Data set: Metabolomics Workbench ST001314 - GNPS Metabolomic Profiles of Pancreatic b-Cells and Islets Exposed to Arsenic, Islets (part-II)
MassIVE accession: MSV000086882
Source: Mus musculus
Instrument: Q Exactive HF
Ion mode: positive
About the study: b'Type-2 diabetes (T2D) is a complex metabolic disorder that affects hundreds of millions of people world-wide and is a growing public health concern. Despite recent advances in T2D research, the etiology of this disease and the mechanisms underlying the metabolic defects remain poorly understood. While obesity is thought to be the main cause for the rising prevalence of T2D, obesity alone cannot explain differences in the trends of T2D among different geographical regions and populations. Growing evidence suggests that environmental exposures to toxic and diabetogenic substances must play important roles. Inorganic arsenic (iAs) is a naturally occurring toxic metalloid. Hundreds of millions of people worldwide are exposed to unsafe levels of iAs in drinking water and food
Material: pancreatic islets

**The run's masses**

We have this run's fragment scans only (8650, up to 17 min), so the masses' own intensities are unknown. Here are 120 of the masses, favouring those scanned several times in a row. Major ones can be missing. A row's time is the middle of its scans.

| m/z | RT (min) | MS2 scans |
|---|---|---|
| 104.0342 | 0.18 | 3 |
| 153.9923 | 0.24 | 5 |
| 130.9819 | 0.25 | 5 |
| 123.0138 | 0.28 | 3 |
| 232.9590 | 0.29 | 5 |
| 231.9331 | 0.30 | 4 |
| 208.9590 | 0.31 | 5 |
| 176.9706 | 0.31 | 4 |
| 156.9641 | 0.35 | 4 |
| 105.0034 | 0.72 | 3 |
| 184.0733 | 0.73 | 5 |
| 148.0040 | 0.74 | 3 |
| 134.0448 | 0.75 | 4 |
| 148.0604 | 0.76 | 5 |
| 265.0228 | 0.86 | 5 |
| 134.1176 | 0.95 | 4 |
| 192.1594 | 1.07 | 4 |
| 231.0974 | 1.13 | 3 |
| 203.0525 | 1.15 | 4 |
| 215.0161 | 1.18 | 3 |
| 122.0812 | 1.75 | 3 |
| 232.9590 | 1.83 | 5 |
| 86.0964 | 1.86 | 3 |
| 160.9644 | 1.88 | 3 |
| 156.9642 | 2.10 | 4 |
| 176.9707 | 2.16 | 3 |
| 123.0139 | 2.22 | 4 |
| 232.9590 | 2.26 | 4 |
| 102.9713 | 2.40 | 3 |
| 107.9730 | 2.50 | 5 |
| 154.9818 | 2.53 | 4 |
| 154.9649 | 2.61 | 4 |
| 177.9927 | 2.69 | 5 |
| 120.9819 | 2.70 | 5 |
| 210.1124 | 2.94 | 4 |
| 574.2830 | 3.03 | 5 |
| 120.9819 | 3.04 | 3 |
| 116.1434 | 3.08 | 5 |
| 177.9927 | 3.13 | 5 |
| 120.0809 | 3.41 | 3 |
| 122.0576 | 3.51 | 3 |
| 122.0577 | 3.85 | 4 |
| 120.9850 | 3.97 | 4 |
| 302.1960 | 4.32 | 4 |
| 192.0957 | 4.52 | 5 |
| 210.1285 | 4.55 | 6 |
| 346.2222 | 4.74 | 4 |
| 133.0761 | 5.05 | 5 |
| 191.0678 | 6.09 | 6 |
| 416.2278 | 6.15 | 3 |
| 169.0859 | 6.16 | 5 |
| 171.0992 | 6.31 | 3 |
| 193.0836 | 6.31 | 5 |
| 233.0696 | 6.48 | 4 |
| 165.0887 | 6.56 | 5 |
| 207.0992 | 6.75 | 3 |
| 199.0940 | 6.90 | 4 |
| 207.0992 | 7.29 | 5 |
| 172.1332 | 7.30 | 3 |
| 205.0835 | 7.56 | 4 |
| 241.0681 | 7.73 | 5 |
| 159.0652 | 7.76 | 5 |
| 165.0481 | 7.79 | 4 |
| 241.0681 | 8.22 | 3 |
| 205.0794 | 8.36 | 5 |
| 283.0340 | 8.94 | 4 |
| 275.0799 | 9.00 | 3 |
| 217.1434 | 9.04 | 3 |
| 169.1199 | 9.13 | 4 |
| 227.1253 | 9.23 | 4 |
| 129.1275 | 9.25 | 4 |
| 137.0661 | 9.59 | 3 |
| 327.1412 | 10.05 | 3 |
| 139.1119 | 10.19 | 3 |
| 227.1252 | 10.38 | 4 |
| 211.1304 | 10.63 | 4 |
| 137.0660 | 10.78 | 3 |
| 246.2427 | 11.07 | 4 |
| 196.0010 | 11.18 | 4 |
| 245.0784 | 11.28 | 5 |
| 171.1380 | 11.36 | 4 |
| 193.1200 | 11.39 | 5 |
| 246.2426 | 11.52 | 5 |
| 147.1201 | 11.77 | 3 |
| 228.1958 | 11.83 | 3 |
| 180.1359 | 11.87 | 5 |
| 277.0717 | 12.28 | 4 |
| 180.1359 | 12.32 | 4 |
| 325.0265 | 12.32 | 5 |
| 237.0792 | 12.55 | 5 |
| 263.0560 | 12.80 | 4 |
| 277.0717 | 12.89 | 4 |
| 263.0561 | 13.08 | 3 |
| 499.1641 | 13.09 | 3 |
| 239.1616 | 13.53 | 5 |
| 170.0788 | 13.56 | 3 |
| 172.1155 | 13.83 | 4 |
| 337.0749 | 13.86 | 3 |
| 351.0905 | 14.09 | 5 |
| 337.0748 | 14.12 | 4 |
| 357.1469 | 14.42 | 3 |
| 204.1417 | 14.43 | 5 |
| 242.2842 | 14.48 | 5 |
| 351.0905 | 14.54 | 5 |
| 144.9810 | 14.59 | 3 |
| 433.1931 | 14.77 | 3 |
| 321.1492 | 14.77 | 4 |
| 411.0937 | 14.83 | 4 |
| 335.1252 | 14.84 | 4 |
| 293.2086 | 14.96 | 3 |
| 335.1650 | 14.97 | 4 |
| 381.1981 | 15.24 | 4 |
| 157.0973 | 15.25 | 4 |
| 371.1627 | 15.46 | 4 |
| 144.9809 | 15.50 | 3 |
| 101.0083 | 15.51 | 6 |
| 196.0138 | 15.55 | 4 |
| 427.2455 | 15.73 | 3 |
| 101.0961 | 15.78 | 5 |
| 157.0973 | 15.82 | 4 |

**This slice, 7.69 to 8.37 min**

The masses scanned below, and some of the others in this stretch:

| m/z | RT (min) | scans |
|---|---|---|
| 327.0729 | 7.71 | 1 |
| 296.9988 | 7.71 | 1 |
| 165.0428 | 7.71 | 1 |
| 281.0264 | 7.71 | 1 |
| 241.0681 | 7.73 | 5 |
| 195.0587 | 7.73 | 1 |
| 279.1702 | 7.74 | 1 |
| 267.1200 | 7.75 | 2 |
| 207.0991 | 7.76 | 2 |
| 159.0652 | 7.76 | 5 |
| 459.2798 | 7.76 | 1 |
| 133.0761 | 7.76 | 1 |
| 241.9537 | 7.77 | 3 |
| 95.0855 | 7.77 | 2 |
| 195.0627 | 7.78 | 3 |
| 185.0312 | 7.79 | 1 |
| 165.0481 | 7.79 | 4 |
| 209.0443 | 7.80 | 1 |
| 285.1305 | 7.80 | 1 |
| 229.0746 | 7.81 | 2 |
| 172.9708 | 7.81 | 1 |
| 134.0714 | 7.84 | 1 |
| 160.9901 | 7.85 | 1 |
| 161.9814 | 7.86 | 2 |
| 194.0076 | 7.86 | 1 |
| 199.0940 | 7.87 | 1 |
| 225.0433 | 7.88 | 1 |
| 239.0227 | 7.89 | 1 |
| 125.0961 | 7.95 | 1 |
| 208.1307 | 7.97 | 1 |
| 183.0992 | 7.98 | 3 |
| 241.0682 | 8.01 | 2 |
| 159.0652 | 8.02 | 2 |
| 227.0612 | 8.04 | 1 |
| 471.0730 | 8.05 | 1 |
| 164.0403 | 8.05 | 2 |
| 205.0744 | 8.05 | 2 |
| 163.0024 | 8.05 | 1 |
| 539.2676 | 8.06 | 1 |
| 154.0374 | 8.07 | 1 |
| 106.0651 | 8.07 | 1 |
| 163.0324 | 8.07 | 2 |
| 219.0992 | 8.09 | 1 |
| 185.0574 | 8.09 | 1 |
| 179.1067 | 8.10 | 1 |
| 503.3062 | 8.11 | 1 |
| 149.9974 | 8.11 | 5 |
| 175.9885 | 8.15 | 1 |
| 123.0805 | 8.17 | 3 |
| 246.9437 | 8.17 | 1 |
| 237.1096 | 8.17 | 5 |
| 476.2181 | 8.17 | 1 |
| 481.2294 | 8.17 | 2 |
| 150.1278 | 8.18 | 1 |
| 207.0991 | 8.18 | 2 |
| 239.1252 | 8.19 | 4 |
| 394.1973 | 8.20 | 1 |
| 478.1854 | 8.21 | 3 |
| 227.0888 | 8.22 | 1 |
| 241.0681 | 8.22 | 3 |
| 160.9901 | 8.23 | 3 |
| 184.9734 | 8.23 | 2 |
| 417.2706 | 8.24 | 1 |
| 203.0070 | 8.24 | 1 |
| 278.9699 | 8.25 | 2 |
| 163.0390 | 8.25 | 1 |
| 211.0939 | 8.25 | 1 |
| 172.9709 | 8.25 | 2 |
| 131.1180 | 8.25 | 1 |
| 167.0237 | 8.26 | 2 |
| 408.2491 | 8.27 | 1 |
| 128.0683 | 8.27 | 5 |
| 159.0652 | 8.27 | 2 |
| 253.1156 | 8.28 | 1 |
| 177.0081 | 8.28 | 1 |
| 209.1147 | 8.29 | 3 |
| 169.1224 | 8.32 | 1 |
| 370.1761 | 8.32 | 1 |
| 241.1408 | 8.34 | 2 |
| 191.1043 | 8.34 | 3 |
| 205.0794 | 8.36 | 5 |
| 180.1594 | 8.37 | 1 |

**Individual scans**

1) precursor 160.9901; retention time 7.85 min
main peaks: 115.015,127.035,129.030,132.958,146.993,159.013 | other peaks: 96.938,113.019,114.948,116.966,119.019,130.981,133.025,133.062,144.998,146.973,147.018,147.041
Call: Probably not a sample metabolite as such: magnesium adduct ion, MgC7H5OS+. Estimated probability 0.63.

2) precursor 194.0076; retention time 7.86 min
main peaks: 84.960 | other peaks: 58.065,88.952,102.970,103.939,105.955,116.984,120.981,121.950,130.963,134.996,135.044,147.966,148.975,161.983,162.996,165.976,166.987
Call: Likely inorganic or metal-containing ion. Estimated probability 0.80.

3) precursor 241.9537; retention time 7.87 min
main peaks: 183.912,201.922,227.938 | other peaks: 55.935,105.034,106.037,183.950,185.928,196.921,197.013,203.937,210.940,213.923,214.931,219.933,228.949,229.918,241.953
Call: Likely inorganic or metal-containing ion. Estimated probability 0.80.

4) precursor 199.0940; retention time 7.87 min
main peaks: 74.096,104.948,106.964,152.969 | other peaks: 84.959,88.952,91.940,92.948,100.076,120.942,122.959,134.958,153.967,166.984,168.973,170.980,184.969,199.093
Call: No annotation.

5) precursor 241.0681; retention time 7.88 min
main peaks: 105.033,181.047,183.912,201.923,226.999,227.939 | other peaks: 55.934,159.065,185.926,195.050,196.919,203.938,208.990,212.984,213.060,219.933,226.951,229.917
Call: [M+Na]+ of C9H14O6; a weak lead is triacetin, CC(=O)OCC(COC(C)=O)OC(C)=O or something close to it. Much of the strong signal is not assigned to this ion.

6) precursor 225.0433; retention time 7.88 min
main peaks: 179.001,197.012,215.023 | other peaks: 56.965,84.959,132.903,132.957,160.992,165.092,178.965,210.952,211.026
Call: Likely metal adduct ion. Estimated probability 0.76.

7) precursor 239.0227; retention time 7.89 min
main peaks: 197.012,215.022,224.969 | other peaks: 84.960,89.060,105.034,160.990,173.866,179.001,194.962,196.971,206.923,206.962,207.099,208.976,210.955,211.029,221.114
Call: Likely metal adduct ion. Estimated probability 0.59.

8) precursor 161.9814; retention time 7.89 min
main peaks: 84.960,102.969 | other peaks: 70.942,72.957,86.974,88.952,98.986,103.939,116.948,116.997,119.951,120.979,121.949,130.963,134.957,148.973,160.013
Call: Likely inorganic or metal-containing ion. Estimated probability 0.80.

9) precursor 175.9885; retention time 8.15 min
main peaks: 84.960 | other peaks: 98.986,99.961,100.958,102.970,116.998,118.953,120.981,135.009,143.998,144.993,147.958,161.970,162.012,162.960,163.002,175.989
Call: Likely inorganic or metal-containing ion. Estimated probability 0.80.

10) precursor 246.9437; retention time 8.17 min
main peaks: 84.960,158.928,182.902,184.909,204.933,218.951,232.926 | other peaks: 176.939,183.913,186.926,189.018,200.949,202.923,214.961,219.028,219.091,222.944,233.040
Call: Likely inorganic or metal-containing ion. Estimated probability 0.80.

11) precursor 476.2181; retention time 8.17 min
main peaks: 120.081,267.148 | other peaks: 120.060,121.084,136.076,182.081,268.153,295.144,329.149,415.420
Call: [M+H]+ of C27H29N3O5; a weak lead is Phe-Phe-Tyr, NC(Cc1ccccc1)C(=O)NC(Cc1ccccc1)C(=O)NC(Cc1ccc(O)cc1)C(=O)O or something close to it. Estimated probability 0.57.
Peak assignments:
  120.081 C8H10N+
  267.148 C17H19N2O+
  295.144 C18H19N2O2+
  329.149 C18H21N2O4+

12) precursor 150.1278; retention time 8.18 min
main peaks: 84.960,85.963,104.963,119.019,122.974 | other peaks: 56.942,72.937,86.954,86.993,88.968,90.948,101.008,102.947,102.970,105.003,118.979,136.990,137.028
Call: Ion formula probably C10H16N+. This ion alone may not settle the call. Much of the strong signal is not assigned to this ion.

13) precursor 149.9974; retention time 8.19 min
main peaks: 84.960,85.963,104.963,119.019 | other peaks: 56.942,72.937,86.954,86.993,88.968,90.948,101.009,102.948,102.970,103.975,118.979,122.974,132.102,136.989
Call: Likely inorganic or metal-containing ion. Estimated probability 0.80.

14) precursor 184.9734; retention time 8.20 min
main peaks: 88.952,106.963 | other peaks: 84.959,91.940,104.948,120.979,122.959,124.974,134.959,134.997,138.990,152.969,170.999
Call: Likely inorganic or metal-containing ion. Estimated probability 0.80.

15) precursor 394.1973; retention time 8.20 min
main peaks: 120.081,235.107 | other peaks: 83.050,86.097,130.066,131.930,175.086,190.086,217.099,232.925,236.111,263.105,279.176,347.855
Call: Ion C19H28N3O6+, likely [M+H]+ of C19H27N3O6; structure open. Estimated probability 0.99. Class: Polypeptides.
Peak assignments:
  86.097 C5H12N+
  120.081 C8H10N+
  130.066 C9H8N+
  175.086 C10H11N2O+
  190.086 C11H12NO2+
  235.107 C12H15N2O3+
  263.105 C16H13N3O+•

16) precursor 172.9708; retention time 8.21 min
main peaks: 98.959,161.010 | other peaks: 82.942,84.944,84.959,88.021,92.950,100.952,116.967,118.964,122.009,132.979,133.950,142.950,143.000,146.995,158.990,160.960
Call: Likely inorganic or metal-containing ion. Estimated probability 0.80.

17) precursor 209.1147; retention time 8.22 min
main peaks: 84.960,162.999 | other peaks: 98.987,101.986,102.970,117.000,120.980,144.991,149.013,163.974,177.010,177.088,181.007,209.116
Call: Ion formula probably C10H18NaO3+. This spectrum alone may not be enough to confirm it. Much of the strong signal is not assigned to this ion.

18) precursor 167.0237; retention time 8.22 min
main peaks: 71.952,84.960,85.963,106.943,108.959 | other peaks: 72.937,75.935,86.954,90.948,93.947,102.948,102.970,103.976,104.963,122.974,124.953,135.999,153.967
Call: Likely inorganic or metal-containing ion. Estimated probability 0.80.

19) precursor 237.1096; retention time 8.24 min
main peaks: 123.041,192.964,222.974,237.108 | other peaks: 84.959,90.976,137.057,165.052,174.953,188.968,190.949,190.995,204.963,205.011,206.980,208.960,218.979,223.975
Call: Likely inorganic or metal-containing ion. Estimated probability 0.80.

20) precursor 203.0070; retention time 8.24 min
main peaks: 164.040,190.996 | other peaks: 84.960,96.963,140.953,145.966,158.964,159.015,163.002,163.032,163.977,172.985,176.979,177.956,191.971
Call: Likely inorganic or metal-containing ion. Estimated probability 0.80.

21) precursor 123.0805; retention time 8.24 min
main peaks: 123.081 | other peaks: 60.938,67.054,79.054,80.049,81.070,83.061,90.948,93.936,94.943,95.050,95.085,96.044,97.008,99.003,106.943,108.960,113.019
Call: Ion C8H11O+, likely [M+H]+ of C8H10O; structure open.

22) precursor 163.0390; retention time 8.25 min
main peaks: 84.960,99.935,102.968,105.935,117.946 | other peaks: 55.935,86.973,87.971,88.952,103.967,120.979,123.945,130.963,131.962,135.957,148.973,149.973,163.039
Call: Likely inorganic or metal-containing ion. Estimated probability 0.80.

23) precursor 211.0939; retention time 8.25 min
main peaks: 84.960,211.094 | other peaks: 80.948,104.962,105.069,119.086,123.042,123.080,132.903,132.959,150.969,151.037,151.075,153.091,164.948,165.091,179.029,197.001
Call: Ion formula probably C9H16NaO4+.

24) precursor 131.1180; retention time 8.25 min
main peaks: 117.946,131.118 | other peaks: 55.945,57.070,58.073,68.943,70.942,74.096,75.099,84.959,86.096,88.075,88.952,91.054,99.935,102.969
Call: Ion formula probably C6H15N2O+.

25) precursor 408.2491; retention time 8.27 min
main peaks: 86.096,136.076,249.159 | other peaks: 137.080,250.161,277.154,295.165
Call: [M+H]+ of C21H33N3O5; a weak lead is Tyr-Leu-Ile, CCC(C)C(NC(=O)C(CC(C)C)NC(=O)C(N)Cc1ccc(O)cc1)C(=O)O or something close to it. Estimated probability 0.52.
Peak assignments:
  86.096 C5H12N+
  136.076 C8H10NO+
  249.159 C14H21N2O2+
  277.154 C15H21N2O3+
  295.165 C15H23N2O4+
Candidates for C21H33N3O5 [M+H]+, with the chance of each:
  Tyr-Leu-Leu, CC(C)CC(NC(=O)C(CC(C)C)NC(=O)C(N)Cc1ccc(O)cc1)C(=O)O: 0.04
  Tyr-Leu-Ile, CCC(C)C(NC(=O)C(CC(C)C)NC(=O)C(N)Cc1ccc(O)cc1)C(=O)O: 0.04
  Neurotensin 11-13, CCC(C)C(NC(=O)C(N)Cc1ccc(O)cc1)C(=O)NC(CC(C)C)C(=O)O: 0.03
  Leu-Tyr-Ile, CCC(C)C(NC(=O)C(Cc1ccc(O)cc1)NC(=O)C(N)CC(C)C)C(=O)O: 0.03
  not listed: 0.86

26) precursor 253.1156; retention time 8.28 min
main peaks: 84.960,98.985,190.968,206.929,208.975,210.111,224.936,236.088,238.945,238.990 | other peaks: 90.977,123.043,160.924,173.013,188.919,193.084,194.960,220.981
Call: Mass differences fit NH3 to 236.088, HNCO to 210.111.

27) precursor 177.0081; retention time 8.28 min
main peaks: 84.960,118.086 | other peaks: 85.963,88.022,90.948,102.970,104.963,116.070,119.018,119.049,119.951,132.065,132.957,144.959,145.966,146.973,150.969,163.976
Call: Likely inorganic or metal-containing ion. Estimated probability 0.80.

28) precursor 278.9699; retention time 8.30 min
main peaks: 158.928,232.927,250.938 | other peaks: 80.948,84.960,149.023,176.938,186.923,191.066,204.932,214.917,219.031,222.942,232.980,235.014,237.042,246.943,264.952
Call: Likely inorganic or metal-containing ion. Estimated probability 0.80.

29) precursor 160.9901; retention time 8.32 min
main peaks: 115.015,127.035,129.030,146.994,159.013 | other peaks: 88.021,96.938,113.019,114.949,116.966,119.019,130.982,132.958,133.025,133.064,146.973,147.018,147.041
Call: Probably not a sample metabolite as such: magnesium adduct ion, MgC7H5OS+. Estimated probability 0.63.

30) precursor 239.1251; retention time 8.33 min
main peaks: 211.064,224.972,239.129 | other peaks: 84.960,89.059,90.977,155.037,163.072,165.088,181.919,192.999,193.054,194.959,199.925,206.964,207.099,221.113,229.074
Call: Mass differences fit CH4O to 207.099.

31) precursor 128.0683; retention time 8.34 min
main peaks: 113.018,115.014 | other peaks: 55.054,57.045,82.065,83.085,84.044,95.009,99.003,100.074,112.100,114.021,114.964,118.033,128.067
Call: The ion is C4H11NNaO2+. This ion alone may not settle the call. Much of the strong signal is not assigned to this ion.

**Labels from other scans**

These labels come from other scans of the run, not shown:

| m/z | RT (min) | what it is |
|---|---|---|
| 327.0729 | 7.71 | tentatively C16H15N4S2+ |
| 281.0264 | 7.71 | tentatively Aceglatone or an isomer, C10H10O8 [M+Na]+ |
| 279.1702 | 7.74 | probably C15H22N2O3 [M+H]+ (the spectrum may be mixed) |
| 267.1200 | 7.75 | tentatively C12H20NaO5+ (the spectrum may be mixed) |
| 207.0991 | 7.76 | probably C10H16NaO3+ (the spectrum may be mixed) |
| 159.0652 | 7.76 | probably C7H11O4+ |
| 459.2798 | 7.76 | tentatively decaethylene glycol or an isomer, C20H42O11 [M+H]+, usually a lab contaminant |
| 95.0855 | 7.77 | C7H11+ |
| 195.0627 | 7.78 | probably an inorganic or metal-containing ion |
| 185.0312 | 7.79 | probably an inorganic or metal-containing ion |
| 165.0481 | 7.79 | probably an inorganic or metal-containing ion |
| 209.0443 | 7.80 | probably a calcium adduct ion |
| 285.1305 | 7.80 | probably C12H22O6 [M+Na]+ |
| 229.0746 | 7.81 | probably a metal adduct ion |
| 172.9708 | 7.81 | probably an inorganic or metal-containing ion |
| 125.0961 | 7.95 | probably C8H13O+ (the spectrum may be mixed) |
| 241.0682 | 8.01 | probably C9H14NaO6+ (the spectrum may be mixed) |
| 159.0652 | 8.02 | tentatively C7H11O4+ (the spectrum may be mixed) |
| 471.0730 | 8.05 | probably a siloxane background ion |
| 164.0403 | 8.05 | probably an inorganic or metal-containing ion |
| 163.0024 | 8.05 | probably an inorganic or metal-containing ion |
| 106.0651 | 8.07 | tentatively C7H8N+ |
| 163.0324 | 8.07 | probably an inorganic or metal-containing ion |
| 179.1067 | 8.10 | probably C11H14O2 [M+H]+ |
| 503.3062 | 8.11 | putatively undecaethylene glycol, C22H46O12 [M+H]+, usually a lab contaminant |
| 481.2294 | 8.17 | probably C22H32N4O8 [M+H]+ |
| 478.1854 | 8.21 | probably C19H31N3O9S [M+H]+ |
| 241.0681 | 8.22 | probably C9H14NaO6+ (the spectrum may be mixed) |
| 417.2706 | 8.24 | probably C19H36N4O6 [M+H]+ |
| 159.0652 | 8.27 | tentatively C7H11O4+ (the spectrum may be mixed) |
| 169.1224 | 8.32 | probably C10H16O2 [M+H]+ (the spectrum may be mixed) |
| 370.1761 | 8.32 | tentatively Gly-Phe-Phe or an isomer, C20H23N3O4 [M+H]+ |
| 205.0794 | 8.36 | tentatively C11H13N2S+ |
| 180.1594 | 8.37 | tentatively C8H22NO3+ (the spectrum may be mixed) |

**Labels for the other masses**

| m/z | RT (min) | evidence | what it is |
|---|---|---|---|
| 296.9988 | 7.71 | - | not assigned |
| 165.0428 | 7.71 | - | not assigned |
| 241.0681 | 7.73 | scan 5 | tentatively triacetin or an isomer, C9H14O6 [M+Na]+ (the spectrum may be mixed) |
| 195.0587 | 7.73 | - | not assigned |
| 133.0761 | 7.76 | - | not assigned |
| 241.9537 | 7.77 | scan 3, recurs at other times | probably an inorganic or metal-containing ion (perhaps background, or a peak's tail) |
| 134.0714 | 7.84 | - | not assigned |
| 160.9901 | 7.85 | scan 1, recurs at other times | probably a magnesium adduct ion (perhaps background, or a peak's tail) |
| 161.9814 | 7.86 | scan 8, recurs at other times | probably an inorganic or metal-containing ion (perhaps background, or a peak's tail) |
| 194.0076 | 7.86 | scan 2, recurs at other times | probably an inorganic or metal-containing ion (perhaps background, or a peak's tail) |
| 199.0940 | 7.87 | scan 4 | not assigned |
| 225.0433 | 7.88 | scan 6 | probably a metal adduct ion |
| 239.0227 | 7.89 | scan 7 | probably a metal adduct ion |
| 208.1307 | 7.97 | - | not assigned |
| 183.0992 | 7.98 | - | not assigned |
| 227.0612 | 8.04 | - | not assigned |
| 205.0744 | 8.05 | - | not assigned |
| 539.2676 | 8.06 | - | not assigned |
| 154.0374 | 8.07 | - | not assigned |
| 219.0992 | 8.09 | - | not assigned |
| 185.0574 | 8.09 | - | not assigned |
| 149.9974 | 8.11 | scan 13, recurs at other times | probably an inorganic or metal-containing ion (perhaps background, or a peak's tail) |
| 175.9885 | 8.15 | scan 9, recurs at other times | probably an inorganic or metal-containing ion (perhaps background, or a peak's tail) |
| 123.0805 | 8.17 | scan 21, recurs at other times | probably C8H10O [M+H]+ (perhaps background, or a peak's tail) |
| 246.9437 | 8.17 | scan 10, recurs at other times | probably an inorganic or metal-containing ion (perhaps background, or a peak's tail) |
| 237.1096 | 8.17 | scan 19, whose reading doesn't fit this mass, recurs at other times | not assigned (perhaps background, or a peak's tail) |
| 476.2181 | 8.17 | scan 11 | tentatively Phe-Phe-Tyr or an isomer, C27H29N3O5 [M+H]+ |
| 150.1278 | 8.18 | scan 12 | tentatively C10H16N+ (the spectrum may be mixed) |
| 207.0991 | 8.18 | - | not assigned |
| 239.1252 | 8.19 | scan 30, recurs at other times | not assigned (perhaps background, or a peak's tail) |
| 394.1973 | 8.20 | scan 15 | probably C19H27N3O6 [M+H]+ |
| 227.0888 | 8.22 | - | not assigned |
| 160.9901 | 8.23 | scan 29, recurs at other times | probably a magnesium adduct ion (perhaps background, or a peak's tail) |
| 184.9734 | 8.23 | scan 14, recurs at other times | probably an inorganic or metal-containing ion (perhaps background, or a peak's tail) |
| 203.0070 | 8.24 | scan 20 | probably an inorganic or metal-containing ion |
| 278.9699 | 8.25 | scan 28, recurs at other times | probably an inorganic or metal-containing ion (perhaps background, or a peak's tail) |
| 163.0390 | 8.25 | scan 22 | probably an inorganic or metal-containing ion |
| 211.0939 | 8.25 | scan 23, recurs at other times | tentatively C9H16NaO4+ (perhaps background, or a peak's tail) |
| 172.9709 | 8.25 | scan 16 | probably an inorganic or metal-containing ion |
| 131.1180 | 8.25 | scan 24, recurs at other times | tentatively C6H15N2O+ (perhaps background, or a peak's tail) |
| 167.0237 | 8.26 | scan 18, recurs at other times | probably an inorganic or metal-containing ion (perhaps background, or a peak's tail) |
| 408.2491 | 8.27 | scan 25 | tentatively Tyr-Leu-Ile or an isomer, C21H33N3O5 [M+H]+ |
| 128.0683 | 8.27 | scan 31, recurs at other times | probably C4H11NNaO2+ (the spectrum may be mixed) (perhaps background, or a peak's tail) |
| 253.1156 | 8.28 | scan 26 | not assigned |
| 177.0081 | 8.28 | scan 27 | probably an inorganic or metal-containing ion |
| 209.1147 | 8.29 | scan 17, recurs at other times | tentatively C10H18NaO3+ (the spectrum may be mixed) (perhaps background, or a peak's tail) |
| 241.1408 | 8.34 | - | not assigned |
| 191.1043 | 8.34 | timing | probably [M+Na]+ of the molecule that gives 169.1224 (C10H16O2) |

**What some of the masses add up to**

- At 8.32 min, 2 masses probably come from one molecule, C10H16O2: 169.1224 [M+H]+ and 191.1043 [M+Na]+.